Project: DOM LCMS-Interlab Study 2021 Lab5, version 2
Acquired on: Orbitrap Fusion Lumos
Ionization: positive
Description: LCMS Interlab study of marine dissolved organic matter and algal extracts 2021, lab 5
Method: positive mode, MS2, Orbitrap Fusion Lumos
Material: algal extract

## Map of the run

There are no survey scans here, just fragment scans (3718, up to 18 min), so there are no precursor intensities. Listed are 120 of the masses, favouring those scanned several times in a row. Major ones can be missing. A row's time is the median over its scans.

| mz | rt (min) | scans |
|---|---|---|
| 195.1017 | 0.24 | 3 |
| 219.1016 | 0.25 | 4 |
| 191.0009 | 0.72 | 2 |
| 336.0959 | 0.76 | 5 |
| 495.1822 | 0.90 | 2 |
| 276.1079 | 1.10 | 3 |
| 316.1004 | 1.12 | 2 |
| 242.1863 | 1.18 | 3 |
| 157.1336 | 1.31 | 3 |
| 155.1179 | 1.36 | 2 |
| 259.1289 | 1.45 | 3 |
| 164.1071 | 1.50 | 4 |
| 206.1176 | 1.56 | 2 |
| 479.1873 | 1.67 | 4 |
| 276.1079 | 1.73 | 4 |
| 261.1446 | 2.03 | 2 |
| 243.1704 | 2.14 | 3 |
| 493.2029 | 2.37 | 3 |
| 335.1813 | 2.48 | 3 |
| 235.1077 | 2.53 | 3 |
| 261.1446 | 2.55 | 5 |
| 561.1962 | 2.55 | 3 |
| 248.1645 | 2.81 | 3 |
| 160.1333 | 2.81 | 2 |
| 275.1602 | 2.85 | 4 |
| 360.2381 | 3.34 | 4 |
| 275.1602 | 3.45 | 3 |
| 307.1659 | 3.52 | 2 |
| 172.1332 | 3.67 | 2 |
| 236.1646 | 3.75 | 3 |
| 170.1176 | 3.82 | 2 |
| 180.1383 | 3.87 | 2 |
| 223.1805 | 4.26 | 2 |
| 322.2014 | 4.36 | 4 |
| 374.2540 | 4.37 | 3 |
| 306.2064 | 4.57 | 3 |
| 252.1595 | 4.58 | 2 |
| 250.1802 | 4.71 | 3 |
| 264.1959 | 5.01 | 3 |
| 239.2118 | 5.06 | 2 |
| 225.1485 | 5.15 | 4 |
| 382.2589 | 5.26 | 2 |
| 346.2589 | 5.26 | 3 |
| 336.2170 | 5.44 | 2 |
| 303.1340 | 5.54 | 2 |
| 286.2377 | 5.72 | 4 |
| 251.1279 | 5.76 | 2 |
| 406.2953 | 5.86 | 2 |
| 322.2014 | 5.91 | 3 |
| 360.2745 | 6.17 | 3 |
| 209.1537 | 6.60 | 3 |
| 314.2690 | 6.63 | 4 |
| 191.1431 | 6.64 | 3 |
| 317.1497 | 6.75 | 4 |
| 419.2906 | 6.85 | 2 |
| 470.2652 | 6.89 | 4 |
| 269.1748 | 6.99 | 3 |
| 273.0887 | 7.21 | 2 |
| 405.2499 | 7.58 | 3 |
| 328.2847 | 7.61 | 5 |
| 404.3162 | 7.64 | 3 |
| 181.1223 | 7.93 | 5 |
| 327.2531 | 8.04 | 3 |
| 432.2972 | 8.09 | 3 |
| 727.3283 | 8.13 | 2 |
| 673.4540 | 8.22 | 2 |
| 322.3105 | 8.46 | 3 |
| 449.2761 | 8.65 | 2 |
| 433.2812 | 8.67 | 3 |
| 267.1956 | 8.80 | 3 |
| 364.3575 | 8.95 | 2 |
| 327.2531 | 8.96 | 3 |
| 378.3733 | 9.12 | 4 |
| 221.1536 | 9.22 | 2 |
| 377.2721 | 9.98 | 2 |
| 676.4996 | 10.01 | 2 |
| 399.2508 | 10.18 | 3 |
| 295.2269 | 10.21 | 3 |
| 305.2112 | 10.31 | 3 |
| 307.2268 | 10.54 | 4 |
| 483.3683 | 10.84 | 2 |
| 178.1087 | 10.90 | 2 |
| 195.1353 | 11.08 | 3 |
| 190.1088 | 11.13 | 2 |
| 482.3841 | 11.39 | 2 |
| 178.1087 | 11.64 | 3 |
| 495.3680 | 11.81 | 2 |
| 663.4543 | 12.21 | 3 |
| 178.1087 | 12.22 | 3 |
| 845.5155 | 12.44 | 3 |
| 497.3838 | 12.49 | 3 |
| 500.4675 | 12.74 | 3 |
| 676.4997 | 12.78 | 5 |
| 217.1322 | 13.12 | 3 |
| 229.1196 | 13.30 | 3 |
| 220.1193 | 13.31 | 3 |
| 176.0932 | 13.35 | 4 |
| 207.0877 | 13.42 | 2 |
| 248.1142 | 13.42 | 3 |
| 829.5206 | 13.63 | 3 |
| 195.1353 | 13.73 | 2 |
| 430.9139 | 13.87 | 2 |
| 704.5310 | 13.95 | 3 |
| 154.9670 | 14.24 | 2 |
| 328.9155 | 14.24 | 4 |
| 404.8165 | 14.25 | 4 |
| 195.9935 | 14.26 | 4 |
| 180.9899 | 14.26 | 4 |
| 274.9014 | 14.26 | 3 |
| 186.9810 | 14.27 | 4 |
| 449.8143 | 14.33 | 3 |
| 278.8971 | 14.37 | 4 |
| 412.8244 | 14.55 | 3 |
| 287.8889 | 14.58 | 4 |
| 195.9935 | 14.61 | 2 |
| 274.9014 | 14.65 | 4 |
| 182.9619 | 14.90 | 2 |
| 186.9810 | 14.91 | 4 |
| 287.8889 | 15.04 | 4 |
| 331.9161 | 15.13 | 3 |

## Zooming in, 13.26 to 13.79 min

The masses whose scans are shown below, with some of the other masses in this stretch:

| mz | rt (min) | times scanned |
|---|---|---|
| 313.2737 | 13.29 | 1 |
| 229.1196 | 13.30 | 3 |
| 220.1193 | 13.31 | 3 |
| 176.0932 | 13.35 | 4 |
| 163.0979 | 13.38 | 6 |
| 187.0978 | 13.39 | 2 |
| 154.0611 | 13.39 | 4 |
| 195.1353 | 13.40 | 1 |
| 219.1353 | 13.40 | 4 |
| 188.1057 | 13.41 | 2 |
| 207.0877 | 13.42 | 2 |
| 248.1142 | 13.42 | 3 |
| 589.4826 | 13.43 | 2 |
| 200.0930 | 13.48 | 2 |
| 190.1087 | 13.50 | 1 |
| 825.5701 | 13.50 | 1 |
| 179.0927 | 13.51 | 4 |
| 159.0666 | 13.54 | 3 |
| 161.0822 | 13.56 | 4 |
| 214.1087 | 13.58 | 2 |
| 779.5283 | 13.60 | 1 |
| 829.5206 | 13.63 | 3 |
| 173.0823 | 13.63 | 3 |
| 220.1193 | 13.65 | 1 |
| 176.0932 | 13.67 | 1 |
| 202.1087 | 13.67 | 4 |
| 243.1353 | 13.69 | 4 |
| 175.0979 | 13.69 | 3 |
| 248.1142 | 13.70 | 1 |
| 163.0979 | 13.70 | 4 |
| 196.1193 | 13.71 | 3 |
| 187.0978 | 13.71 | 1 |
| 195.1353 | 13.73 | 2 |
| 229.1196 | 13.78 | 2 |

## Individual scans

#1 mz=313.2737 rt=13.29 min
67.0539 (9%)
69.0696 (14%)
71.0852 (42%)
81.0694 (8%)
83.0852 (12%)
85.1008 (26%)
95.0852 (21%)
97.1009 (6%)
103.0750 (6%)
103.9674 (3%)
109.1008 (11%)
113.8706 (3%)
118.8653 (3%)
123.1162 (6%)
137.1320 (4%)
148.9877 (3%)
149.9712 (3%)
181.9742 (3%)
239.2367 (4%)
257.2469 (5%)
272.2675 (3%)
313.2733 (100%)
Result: Likely the lipid MG 16:0 (C19H38O4, [M+H-H2O]+). Confidence 0.77.
Annotated peaks: 313.2733 C19H37O3+ precursor; 257.2469 C16H33O2+ (C3H4O lost); 239.2367 C16H31O+ (C3H6O2 lost); 137.1320 C10H17+ (C9H20O3 lost); 123.1162 C9H15+ (C10H22O3 lost); 109.1008 C8H13+; 103.0750 C5H11O2+; 97.1009 C7H13+; 95.0852 C7H11+; 85.1008 C6H13+; 83.0852 C6H11+; 81.0694 C6H9+; 71.0852 C5H11+; 69.0696 C5H9+; 67.0539 C5H7+

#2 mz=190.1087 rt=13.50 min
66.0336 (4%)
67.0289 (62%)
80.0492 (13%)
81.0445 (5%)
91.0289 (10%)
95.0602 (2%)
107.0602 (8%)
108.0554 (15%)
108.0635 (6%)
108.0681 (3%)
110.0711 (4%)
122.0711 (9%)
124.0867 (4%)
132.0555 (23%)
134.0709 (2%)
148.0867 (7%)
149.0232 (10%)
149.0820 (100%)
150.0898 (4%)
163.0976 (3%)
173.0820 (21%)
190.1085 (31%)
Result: Composition C9H12N5+; not identified further. Confidence 0.99.
Annotated peaks: 190.1085 C9H12N5+ precursor; 173.0820 C9H9N4+ (NH3 lost); 149.0820 C7H9N4+ (C2H3N lost); 148.0867 C8H10N3+ (CH2N2 lost); 132.0555 C7H6N3+ (C2H6N2 lost); 122.0711 C6H8N3+ (C3H4N2 lost); 108.0554 C5H6N3+ (C4H6N2 lost); 107.0602 C6H7N2+ (C3H5N3 lost); 91.0289 C5H3N2+ (C4H9N3 lost); 81.0445 C4H5N2+ (C5H7N3 lost); 80.0492 C5H6N+ (C4H6N4 lost); 67.0289 C3H3N2+ (C6H9N3 lost)

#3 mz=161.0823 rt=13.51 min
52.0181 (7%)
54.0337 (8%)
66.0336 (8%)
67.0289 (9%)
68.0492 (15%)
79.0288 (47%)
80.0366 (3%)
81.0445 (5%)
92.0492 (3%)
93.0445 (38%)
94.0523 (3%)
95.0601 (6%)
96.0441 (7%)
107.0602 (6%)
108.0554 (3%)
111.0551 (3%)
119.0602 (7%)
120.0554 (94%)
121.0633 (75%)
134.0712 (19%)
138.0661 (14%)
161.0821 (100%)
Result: Composition C8H9N4+; not identified further. Confidence 1.00.
Annotated peaks: 161.0821 C8H9N4+ precursor; 134.0712 C7H8N3+ (HCN lost); 121.0633 C6H7N3+•; 120.0554 C6H6N3+ (C2H3N lost); 119.0602 C7H7N2+ (CH2N2 lost); 107.0602 C6H7N2+ (C2H2N2 lost); 95.0601 C5H7N2+ (C3H2N2 lost); 93.0445 C5H5N2+ (C3H4N2 lost); 81.0445 C4H5N2+ (C4H4N2 lost); 79.0288 C4H3N2+ (C4H6N2 lost); 68.0492 C4H6N+ (C4H3N3 lost); 67.0289 C3H3N2+ (C5H6N2 lost); 66.0336 C4H4N+ (C4H5N3 lost); 54.0337 C3H4N+ (C5H5N3 lost); 52.0181 C3H2N+ (C5H7N3 lost)

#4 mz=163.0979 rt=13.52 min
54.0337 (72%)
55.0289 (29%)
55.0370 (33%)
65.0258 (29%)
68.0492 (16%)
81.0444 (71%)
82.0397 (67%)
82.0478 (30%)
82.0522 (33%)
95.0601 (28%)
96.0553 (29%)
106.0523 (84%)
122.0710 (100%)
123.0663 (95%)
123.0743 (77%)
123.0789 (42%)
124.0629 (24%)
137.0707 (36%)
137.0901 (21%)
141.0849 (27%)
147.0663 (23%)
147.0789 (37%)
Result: Composition C8H11N4+; not identified further. Confidence 0.96.
Annotated peaks: 147.0789 C8H9N3+•; 147.0663 C7H7N4+ (CH4 lost); 123.0789 C6H9N3+•; 123.0663 C5H7N4+ (C3H4 lost); 122.0710 C6H8N3+ (C2H3N lost); 106.0523 C6H6N2+•; 96.0553 C4H6N3+ (C4H5N lost); 95.0601 C5H7N2+ (C3H4N2 lost); 82.0397 C3H4N3+ (C5H7N lost); 81.0444 C4H5N2+ (C4H6N2 lost); 68.0492 C4H6N+ (C4H5N3 lost); 65.0258 C4H3N+•; 55.0289 C2H3N2+ (C6H8N2 lost); 54.0337 C3H4N+ (C5H7N3 lost)

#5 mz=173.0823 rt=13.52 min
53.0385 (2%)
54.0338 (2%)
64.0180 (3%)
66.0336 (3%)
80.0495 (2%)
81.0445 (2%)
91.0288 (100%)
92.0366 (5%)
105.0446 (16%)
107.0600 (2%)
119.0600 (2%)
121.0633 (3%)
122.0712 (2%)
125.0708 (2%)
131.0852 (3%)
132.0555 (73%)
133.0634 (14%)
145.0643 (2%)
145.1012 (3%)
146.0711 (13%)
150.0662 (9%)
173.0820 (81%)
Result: Composition C9H9N4+; not identified further. Confidence 0.96.
Annotated peaks: 173.0820 C9H9N4+ precursor; 146.0711 C8H8N3+ (HCN lost); 133.0634 C7H7N3+•; 132.0555 C7H6N3+ (C2H3N lost); 105.0446 C6H5N2+ (C3H4N2 lost); 91.0288 C5H3N2+ (C4H6N2 lost)

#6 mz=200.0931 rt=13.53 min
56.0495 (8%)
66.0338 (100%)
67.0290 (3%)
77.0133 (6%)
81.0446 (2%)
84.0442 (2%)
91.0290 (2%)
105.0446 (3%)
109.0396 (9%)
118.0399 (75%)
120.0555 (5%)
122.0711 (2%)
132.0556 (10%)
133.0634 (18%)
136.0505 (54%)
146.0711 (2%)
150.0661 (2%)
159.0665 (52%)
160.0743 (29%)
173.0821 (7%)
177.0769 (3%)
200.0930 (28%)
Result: Composition C10H10N5+; not identified further. Confidence 1.00.
Annotated peaks: 200.0930 C10H10N5+ precursor; 173.0821 C9H9N4+ (HCN lost); 160.0743 C8H8N4+•; 159.0665 C8H7N4+ (C2H3N lost); 133.0634 C7H7N3+•; 132.0556 C7H6N3+ (C3H4N2 lost); 120.0555 C6H6N3+ (C4H4N2 lost); 118.0399 C6H4N3+ (C4H6N2 lost); 77.0133 C4HN2+ (C6H9N3 lost); 66.0338 C4H4N+ (C6H6N4 lost); 56.0495 C3H6N+ (C7H4N4 lost)

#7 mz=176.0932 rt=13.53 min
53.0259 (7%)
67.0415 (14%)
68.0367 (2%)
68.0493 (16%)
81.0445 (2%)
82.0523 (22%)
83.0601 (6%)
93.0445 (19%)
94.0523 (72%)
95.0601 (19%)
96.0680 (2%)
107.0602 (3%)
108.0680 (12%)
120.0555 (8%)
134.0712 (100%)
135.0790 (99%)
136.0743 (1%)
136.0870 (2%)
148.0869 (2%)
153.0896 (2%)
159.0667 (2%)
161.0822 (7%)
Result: Composition C8H10N5+; not identified further. Confidence 0.99.
Annotated peaks: 135.0790 C7H9N3+•; 134.0712 C7H8N3+ (CH2N2 lost); 120.0555 C6H6N3+ (C2H4N2 lost); 108.0680 C6H8N2+•; 95.0601 C5H7N2+ (C3H3N3 lost); 94.0523 C5H6N2+•; 93.0445 C5H5N2+ (C3H5N3 lost); 83.0601 C4H7N2+ (C4H3N3 lost); 68.0493 C4H6N+ (C4H4N4 lost)

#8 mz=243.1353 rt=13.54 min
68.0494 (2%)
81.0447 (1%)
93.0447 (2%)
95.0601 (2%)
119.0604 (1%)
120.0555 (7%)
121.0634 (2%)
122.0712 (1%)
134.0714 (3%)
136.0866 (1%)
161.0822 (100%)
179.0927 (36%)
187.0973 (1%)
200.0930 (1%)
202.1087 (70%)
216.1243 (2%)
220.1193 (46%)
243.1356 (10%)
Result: Composition C12H15N6+; not identified further. This ion alone may not settle the call. Confidence 0.98.
Annotated peaks: 243.1356 C12H15N6+ precursor; 202.1087 C10H12N5+ (C2H3N lost); 161.0822 C8H9N4+ (C4H6N2 lost); 120.0555 C6H6N3+ (C6H9N3 lost)

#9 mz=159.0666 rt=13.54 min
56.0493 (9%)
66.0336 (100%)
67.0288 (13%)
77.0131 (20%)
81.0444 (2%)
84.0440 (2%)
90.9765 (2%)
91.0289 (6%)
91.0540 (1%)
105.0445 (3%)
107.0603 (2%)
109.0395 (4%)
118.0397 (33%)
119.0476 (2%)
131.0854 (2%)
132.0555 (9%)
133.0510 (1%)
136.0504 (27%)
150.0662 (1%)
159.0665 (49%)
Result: Composition C8H7N4+; not identified further. Confidence 0.94.
Annotated peaks: 159.0665 C8H7N4+ precursor; 132.0555 C7H6N3+ (HCN lost); 118.0397 C6H4N3+ (C2H3N lost); 91.0289 C5H3N2+ (C3H4N2 lost); 77.0131 C4HN2+ (C4H6N2 lost); 67.0288 C3H3N2+ (C5H4N2 lost); 66.0336 C4H4N+ (C4H3N3 lost)

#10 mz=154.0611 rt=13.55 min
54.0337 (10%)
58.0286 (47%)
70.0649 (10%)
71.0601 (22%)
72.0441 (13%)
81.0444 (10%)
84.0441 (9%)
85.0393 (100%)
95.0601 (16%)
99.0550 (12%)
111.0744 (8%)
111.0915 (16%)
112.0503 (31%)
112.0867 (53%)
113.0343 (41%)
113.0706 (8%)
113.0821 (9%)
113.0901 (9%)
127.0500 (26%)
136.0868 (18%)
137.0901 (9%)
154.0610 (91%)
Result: Composition C6H8N3O2+; not identified further. Confidence 0.98.
Annotated peaks: 154.0610 C6H8N3O2+ precursor; 127.0500 C5H7N2O2+ (HCN lost); 113.0343 C4H5N2O2+ (C2H3N lost); 112.0503 C4H6N3O+ (C2H2O lost); 99.0550 C4H7N2O+ (C2HNO lost); 95.0601 C5H7N2+ (CHNO2 lost); 85.0393 C3H5N2O+ (C3H3NO lost); 84.0441 C4H6NO+ (C2H2N2O lost); 81.0444 C4H5N2+ (C2H3NO2 lost); 72.0441 C3H6NO+ (C3H2N2O lost); 71.0601 C3H7N2+ (C3HNO2 lost); 70.0649 C4H8N+ (C2N2O2 lost); 58.0286 C2H4NO+ (C4H4N2O lost); 54.0337 C3H4N+ (C3H4N2O2 lost)

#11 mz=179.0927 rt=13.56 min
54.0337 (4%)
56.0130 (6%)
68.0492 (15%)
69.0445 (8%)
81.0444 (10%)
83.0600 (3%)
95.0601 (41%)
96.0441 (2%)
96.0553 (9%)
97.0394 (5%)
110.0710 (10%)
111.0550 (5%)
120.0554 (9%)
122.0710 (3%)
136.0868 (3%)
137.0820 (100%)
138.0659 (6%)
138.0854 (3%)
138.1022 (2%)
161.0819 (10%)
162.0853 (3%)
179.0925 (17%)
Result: Composition C8H11N4O+; not identified further. Confidence 1.00.
Annotated peaks: 179.0925 C8H11N4O+ precursor; 161.0819 C8H9N4+ (H2O lost); 138.0659 C6H8N3O+ (C2H3N lost); 137.0820 C6H9N4+ (C2H2O lost); 120.0554 C6H6N3+ (C2H5NO lost); 111.0550 C5H7N2O+ (C3H4N2 lost); 110.0710 C5H8N3+ (C3H3NO lost); 97.0394 C4H5N2O+ (C4H6N2 lost); 96.0553 C4H6N3+ (C4H5NO lost); 95.0601 C5H7N2+ (C3H4N2O lost); 81.0444 C4H5N2+ (C4H6N2O lost); 69.0445 C3H5N2+ (C5H6N2O lost); 68.0492 C4H6N+ (C4H5N3O lost); 56.0130 C2H2NO+ (C6H9N3 lost)

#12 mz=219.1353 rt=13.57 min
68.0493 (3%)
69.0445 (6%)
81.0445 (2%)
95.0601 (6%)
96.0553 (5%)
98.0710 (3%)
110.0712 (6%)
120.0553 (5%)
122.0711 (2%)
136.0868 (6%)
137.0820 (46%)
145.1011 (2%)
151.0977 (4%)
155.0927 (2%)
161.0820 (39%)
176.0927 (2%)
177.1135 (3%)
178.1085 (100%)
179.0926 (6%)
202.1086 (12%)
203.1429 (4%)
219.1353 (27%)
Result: Composition C10H15N6+; not identified further. Confidence 1.00.
Annotated peaks: 219.1353 C10H15N6+ precursor; 202.1086 C10H12N5+ (NH3 lost); 178.1085 C8H12N5+ (C2H3N lost); 161.0820 C8H9N4+ (C2H6N2 lost); 137.0820 C6H9N4+ (C4H6N2 lost); 136.0868 C7H10N3+ (C3H5N3 lost); 120.0553 C6H6N3+ (C4H9N3 lost); 110.0712 C5H8N3+ (C5H7N3 lost); 96.0553 C4H6N3+ (C6H9N3 lost); 95.0601 C5H7N2+ (C5H8N4 lost); 69.0445 C3H5N2+ (C7H10N4 lost)

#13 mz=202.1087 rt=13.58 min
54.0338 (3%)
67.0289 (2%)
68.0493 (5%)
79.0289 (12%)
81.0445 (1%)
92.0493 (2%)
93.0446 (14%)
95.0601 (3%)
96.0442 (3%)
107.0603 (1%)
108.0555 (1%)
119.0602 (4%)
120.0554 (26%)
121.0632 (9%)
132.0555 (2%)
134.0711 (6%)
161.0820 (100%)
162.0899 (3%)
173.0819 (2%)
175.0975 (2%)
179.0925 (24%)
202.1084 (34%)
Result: Composition C10H12N5+; not identified further. Confidence 0.99.
Annotated peaks: 202.1084 C10H12N5+ precursor; 161.0820 C8H9N4+ (C2H3N lost); 134.0711 C7H8N3+ (C3H4N2 lost); 120.0554 C6H6N3+ (C4H6N2 lost); 93.0446 C5H5N2+ (C5H7N3 lost); 79.0289 C4H3N2+ (C6H9N3 lost); 68.0493 C4H6N+ (C6H6N4 lost)

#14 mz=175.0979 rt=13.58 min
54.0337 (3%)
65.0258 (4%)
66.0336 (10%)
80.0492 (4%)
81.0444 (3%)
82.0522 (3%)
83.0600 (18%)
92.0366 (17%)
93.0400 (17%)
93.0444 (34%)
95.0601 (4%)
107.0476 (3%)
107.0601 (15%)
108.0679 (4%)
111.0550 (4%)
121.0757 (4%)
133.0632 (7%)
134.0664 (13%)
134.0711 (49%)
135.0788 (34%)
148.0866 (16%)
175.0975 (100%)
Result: Composition C9H11N4+; not identified further. Confidence 0.99.
Annotated peaks: 175.0975 C9H11N4+ precursor; 148.0866 C8H10N3+ (HCN lost); 135.0788 C7H9N3+•; 134.0711 C7H8N3+ (C2H3N lost); 133.0632 C7H7N3+•; 121.0757 C7H9N2+ (C2H2N2 lost); 107.0601 C6H7N2+ (C3H4N2 lost); 95.0601 C5H7N2+ (C4H4N2 lost); 93.0444 C5H5N2+ (C4H6N2 lost); 92.0366 C5H4N2+•; 83.0600 C4H7N2+ (C5H4N2 lost); 81.0444 C4H5N2+ (C5H6N2 lost); 80.0492 C5H6N+ (C4H5N3 lost); 66.0336 C4H4N+ (C5H7N3 lost); 54.0337 C3H4N+ (C6H7N3 lost)

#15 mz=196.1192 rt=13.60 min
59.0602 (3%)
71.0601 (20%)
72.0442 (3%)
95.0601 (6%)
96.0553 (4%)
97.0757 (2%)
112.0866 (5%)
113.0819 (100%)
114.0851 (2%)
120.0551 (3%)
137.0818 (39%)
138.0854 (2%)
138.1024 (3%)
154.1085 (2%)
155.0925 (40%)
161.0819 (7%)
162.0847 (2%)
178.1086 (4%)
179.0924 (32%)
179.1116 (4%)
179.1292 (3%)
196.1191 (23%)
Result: Composition C8H14N5O+; not identified further. Confidence 0.99.
Annotated peaks: 196.1191 C8H14N5O+ precursor; 179.0924 C8H11N4O+ (NH3 lost); 161.0819 C8H9N4+ (H2O + NH3 lost); 155.0925 C6H11N4O+ (C2H3N lost); 137.0818 C6H9N4+ (C2H5NO lost); 113.0819 C4H9N4+ (C4H5NO lost); 112.0866 C5H10N3+ (C3H4N2O lost); 96.0553 C4H6N3+ (C4H8N2O lost); 95.0601 C5H7N2+ (C3H7N3O lost); 71.0601 C3H7N2+ (C5H7N3O lost)

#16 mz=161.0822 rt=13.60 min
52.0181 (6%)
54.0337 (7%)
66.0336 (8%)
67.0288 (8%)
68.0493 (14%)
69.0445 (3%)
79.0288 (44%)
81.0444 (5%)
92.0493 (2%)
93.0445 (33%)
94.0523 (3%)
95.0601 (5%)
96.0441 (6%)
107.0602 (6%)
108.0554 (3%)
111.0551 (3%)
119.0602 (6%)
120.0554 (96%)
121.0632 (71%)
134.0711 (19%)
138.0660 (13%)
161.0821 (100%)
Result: Composition C8H9N4+; not identified further. Confidence 1.00.
Annotated peaks: 161.0821 C8H9N4+ precursor; 134.0711 C7H8N3+ (HCN lost); 121.0632 C6H7N3+•; 120.0554 C6H6N3+ (C2H3N lost); 119.0602 C7H7N2+ (CH2N2 lost); 107.0602 C6H7N2+ (C2H2N2 lost); 95.0601 C5H7N2+ (C3H2N2 lost); 93.0445 C5H5N2+ (C3H4N2 lost); 81.0444 C4H5N2+ (C4H4N2 lost); 79.0288 C4H3N2+ (C4H6N2 lost); 68.0493 C4H6N+ (C4H3N3 lost); 67.0288 C3H3N2+ (C5H6N2 lost); 66.0336 C4H4N+ (C4H5N3 lost); 54.0337 C3H4N+ (C5H5N3 lost); 52.0181 C3H2N+ (C5H7N3 lost)

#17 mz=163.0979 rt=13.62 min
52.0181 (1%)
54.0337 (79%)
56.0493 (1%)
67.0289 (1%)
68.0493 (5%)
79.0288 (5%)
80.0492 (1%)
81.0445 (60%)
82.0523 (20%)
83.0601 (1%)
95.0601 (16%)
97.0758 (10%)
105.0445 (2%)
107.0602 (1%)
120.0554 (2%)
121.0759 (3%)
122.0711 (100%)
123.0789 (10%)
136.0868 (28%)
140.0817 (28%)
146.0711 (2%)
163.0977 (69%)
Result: Composition C8H11N4+; not identified further. Confidence 1.00.
Annotated peaks: 163.0977 C8H11N4+ precursor; 136.0868 C7H10N3+ (HCN lost); 123.0789 C6H9N3+•; 122.0711 C6H8N3+ (C2H3N lost); 97.0758 C5H9N2+ (C3H2N2 lost); 95.0601 C5H7N2+ (C3H4N2 lost); 81.0445 C4H5N2+ (C4H6N2 lost); 79.0288 C4H3N2+ (C4H8N2 lost); 68.0493 C4H6N+ (C4H5N3 lost); 54.0337 C3H4N+ (C5H7N3 lost)

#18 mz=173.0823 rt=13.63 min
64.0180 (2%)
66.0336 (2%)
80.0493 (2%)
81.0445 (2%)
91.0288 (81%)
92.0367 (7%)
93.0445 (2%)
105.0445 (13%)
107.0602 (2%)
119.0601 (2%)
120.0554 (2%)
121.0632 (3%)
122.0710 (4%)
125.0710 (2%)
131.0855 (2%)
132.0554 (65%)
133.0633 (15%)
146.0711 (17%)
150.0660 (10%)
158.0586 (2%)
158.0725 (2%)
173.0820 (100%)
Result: Composition C9H9N4+; not identified further. Confidence 0.96.
Annotated peaks: 173.0820 C9H9N4+ precursor; 146.0711 C8H8N3+ (HCN lost); 133.0633 C7H7N3+•; 132.0554 C7H6N3+ (C2H3N lost); 105.0445 C6H5N2+ (C3H4N2 lost); 91.0288 C5H3N2+ (C4H6N2 lost)

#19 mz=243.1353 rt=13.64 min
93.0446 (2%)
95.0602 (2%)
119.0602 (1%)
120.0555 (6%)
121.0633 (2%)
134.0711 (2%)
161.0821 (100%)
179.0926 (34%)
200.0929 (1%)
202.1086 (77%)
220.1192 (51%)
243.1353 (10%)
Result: Composition C12H15N6+; not identified further. This ion alone may not settle the call. Confidence 0.98.
Annotated peaks: 243.1353 C12H15N6+ precursor; 202.1086 C10H12N5+ (C2H3N lost); 161.0821 C8H9N4+ (C4H6N2 lost); 120.0555 C6H6N3+ (C6H9N3 lost)

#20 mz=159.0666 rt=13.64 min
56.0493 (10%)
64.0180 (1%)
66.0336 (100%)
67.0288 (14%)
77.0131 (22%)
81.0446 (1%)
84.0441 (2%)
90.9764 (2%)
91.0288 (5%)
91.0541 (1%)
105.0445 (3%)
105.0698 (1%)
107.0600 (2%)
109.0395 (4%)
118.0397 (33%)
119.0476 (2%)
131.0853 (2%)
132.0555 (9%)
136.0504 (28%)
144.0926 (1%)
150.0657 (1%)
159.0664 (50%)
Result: Composition C8H7N4+; not identified further. Confidence 0.94.
Annotated peaks: 159.0664 C8H7N4+ precursor; 132.0555 C7H6N3+ (HCN lost); 118.0397 C6H4N3+ (C2H3N lost); 91.0288 C5H3N2+ (C3H4N2 lost); 77.0131 C4HN2+ (C4H6N2 lost); 67.0288 C3H3N2+ (C5H4N2 lost); 66.0336 C4H4N+ (C4H3N3 lost)

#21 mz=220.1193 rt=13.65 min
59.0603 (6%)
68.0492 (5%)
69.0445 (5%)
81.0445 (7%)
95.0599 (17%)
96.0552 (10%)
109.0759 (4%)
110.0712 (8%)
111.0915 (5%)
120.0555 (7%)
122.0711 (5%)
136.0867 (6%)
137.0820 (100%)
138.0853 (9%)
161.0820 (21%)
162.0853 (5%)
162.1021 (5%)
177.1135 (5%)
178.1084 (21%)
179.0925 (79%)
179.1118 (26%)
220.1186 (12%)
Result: Composition C10H14N5O+; not identified further. This ion alone may not settle the call. Confidence 0.98.
Annotated peaks: 220.1186 C10H14N5O+ precursor; 179.0925 C8H11N4O+ (C2H3N lost); 178.1084 C8H12N5+ (C2H2O lost); 162.1021 C9H12N3+ (CH2N2O lost); 161.0820 C8H9N4+ (C2H5NO lost); 137.0820 C6H9N4+ (C4H5NO lost); 136.0867 C7H10N3+ (C3H4N2O lost); 122.0711 C6H8N3+ (C4H6N2O lost); 120.0555 C6H6N3+ (C4H8N2O lost); 111.0915 C6H11N2+ (C4H3N3O lost); 110.0712 C5H8N3+ (C5H6N2O lost); 109.0759 C6H9N2+ (C4H5N3O lost); 96.0552 C4H6N3+ (C6H8N2O lost); 95.0599 C5H7N2+ (C5H7N3O lost); 81.0445 C4H5N2+ (C6H9N3O lost); 69.0445 C3H5N2+ (C7H9N3O lost); 68.0492 C4H6N+ (C6H8N4O lost); 59.0603 C2H7N2+ (C8H7N3O lost)

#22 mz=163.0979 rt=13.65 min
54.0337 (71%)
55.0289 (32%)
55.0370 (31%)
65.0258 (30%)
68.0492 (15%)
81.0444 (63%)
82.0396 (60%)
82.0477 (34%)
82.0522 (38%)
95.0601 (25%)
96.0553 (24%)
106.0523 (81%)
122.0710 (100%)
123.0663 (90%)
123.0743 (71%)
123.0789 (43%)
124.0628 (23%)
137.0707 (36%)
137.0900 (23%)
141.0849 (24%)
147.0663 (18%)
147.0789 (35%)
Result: Composition C8H11N4+; not identified further. Confidence 0.96.
Annotated peaks: 147.0789 C8H9N3+•; 147.0663 C7H7N4+ (CH4 lost); 123.0789 C6H9N3+•; 123.0663 C5H7N4+ (C3H4 lost); 122.0710 C6H8N3+ (C2H3N lost); 106.0523 C6H6N2+•; 96.0553 C4H6N3+ (C4H5N lost); 95.0601 C5H7N2+ (C3H4N2 lost); 82.0396 C3H4N3+ (C5H7N lost); 81.0444 C4H5N2+ (C4H6N2 lost); 68.0492 C4H6N+ (C4H5N3 lost); 65.0258 C4H3N+•; 55.0289 C2H3N2+ (C6H8N2 lost); 54.0337 C3H4N+ (C5H7N3 lost)

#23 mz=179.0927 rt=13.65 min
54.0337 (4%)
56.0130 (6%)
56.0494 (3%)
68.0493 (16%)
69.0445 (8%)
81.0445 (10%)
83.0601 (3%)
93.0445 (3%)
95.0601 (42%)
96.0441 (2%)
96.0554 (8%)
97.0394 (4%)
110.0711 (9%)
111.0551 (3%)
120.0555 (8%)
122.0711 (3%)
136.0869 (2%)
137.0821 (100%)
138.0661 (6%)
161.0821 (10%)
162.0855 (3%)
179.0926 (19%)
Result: Composition C8H11N4O+; not identified further. Confidence 1.00.
Annotated peaks: 179.0926 C8H11N4O+ precursor; 161.0821 C8H9N4+ (H2O lost); 138.0661 C6H8N3O+ (C2H3N lost); 137.0821 C6H9N4+ (C2H2O lost); 120.0555 C6H6N3+ (C2H5NO lost); 110.0711 C5H8N3+ (C3H3NO lost); 97.0394 C4H5N2O+ (C4H6N2 lost); 96.0554 C4H6N3+ (C4H5NO lost); 95.0601 C5H7N2+ (C3H4N2O lost); 81.0445 C4H5N2+ (C4H6N2O lost); 69.0445 C3H5N2+ (C5H6N2O lost); 68.0493 C4H6N+ (C4H5N3O lost); 56.0130 C2H2NO+ (C6H9N3 lost)

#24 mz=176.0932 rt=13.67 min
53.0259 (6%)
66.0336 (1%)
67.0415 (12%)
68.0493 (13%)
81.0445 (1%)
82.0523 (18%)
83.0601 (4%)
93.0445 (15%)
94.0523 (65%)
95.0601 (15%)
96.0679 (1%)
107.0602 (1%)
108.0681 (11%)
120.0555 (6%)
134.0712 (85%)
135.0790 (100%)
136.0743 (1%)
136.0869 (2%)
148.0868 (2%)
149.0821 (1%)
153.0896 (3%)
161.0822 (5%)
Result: Composition C8H10N5+; not identified further. Confidence 0.99.
Annotated peaks: 135.0790 C7H9N3+•; 134.0712 C7H8N3+ (CH2N2 lost); 120.0555 C6H6N3+ (C2H4N2 lost); 108.0681 C6H8N2+•; 95.0601 C5H7N2+ (C3H3N3 lost); 94.0523 C5H6N2+•; 93.0445 C5H5N2+ (C3H5N3 lost); 83.0601 C4H7N2+ (C4H3N3 lost); 68.0493 C4H6N+ (C4H4N4 lost)

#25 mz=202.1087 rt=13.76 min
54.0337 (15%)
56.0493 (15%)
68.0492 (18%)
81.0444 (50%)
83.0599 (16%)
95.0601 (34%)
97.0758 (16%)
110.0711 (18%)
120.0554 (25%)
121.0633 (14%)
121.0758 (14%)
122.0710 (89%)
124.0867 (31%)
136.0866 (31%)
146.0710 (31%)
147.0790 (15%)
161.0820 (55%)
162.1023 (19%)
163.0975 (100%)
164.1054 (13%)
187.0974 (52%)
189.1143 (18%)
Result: Composition C10H12N5+; not identified further. This scan alone may not settle the call. Confidence 0.97.
Annotated peaks: 163.0975 C8H11N4+ (C2HN lost); 162.1023 C9H12N3+ (CN2 lost); 161.0820 C8H9N4+ (C2H3N lost); 147.0790 C8H9N3+•; 146.0710 C8H8N3+ (C2H4N2 lost); 136.0866 C7H10N3+ (C3H2N2 lost); 124.0867 C6H10N3+ (C4H2N2 lost); 122.0710 C6H8N3+ (C4H4N2 lost); 121.0758 C7H9N2+ (C3H3N3 lost); 121.0633 C6H7N3+•; 120.0554 C6H6N3+ (C4H6N2 lost); 110.0711 C5H8N3+ (C5H4N2 lost); 97.0758 C5H9N2+ (C5H3N3 lost); 95.0601 C5H7N2+ (C5H5N3 lost); 83.0599 C4H7N2+ (C6H5N3 lost); 81.0444 C4H5N2+ (C6H7N3 lost); 68.0492 C4H6N+ (C6H6N4 lost); 56.0493 C3H6N+ (C7H6N4 lost); 54.0337 C3H4N+ (C7H8N4 lost)

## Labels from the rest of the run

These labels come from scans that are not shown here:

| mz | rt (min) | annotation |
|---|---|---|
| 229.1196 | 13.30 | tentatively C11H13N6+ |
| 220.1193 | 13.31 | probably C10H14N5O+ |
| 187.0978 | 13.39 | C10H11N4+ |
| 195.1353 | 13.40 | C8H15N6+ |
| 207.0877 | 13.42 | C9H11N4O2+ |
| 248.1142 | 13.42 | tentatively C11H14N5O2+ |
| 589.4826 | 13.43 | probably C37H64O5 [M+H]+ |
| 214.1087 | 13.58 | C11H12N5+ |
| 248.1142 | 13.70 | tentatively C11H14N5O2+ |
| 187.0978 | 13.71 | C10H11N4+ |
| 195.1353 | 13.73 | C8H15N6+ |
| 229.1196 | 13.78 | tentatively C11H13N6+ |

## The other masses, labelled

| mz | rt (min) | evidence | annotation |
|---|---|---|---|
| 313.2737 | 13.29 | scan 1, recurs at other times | likely MG 16:0, C19H38O4 [M+H-H2O]+ (perhaps background, or a peak's tail) |
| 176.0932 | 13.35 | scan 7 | C8H10N5+ |
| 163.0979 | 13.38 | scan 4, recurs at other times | C8H11N4+ (perhaps background, or a peak's tail) |
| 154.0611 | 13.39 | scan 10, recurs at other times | C6H8N3O2+ (perhaps background, or a peak's tail) |
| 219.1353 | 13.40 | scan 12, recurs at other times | C10H15N6+ (perhaps background, or a peak's tail) |
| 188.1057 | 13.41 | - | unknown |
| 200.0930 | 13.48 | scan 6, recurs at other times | C10H10N5+ (perhaps background, or a peak's tail) |
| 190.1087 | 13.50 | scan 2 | C9H12N5+ |
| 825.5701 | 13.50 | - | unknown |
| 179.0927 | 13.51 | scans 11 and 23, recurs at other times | C8H11N4O+ (perhaps background, or a peak's tail) |
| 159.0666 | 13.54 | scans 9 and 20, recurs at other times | C8H7N4+ (perhaps background, or a peak's tail) |
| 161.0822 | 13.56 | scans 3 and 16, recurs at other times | C8H9N4+ (perhaps background, or a peak's tail) |
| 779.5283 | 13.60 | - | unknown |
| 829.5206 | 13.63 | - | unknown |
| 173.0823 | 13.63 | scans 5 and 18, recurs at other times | C9H9N4+ (perhaps background, or a peak's tail) |
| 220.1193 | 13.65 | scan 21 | probably C10H14N5O+ |
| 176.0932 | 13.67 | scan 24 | C8H10N5+ |
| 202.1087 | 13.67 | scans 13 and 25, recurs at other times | C10H12N5+ (perhaps background, or a peak's tail) |
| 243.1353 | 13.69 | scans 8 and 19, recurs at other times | probably C12H15N6+ (perhaps background, or a peak's tail) |
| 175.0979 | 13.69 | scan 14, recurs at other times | C9H11N4+ (perhaps background, or a peak's tail) |
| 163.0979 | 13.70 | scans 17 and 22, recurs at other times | C8H11N4+ (perhaps background, or a peak's tail) |
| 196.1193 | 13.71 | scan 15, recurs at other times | C8H14N5O+ (perhaps background, or a peak's tail) |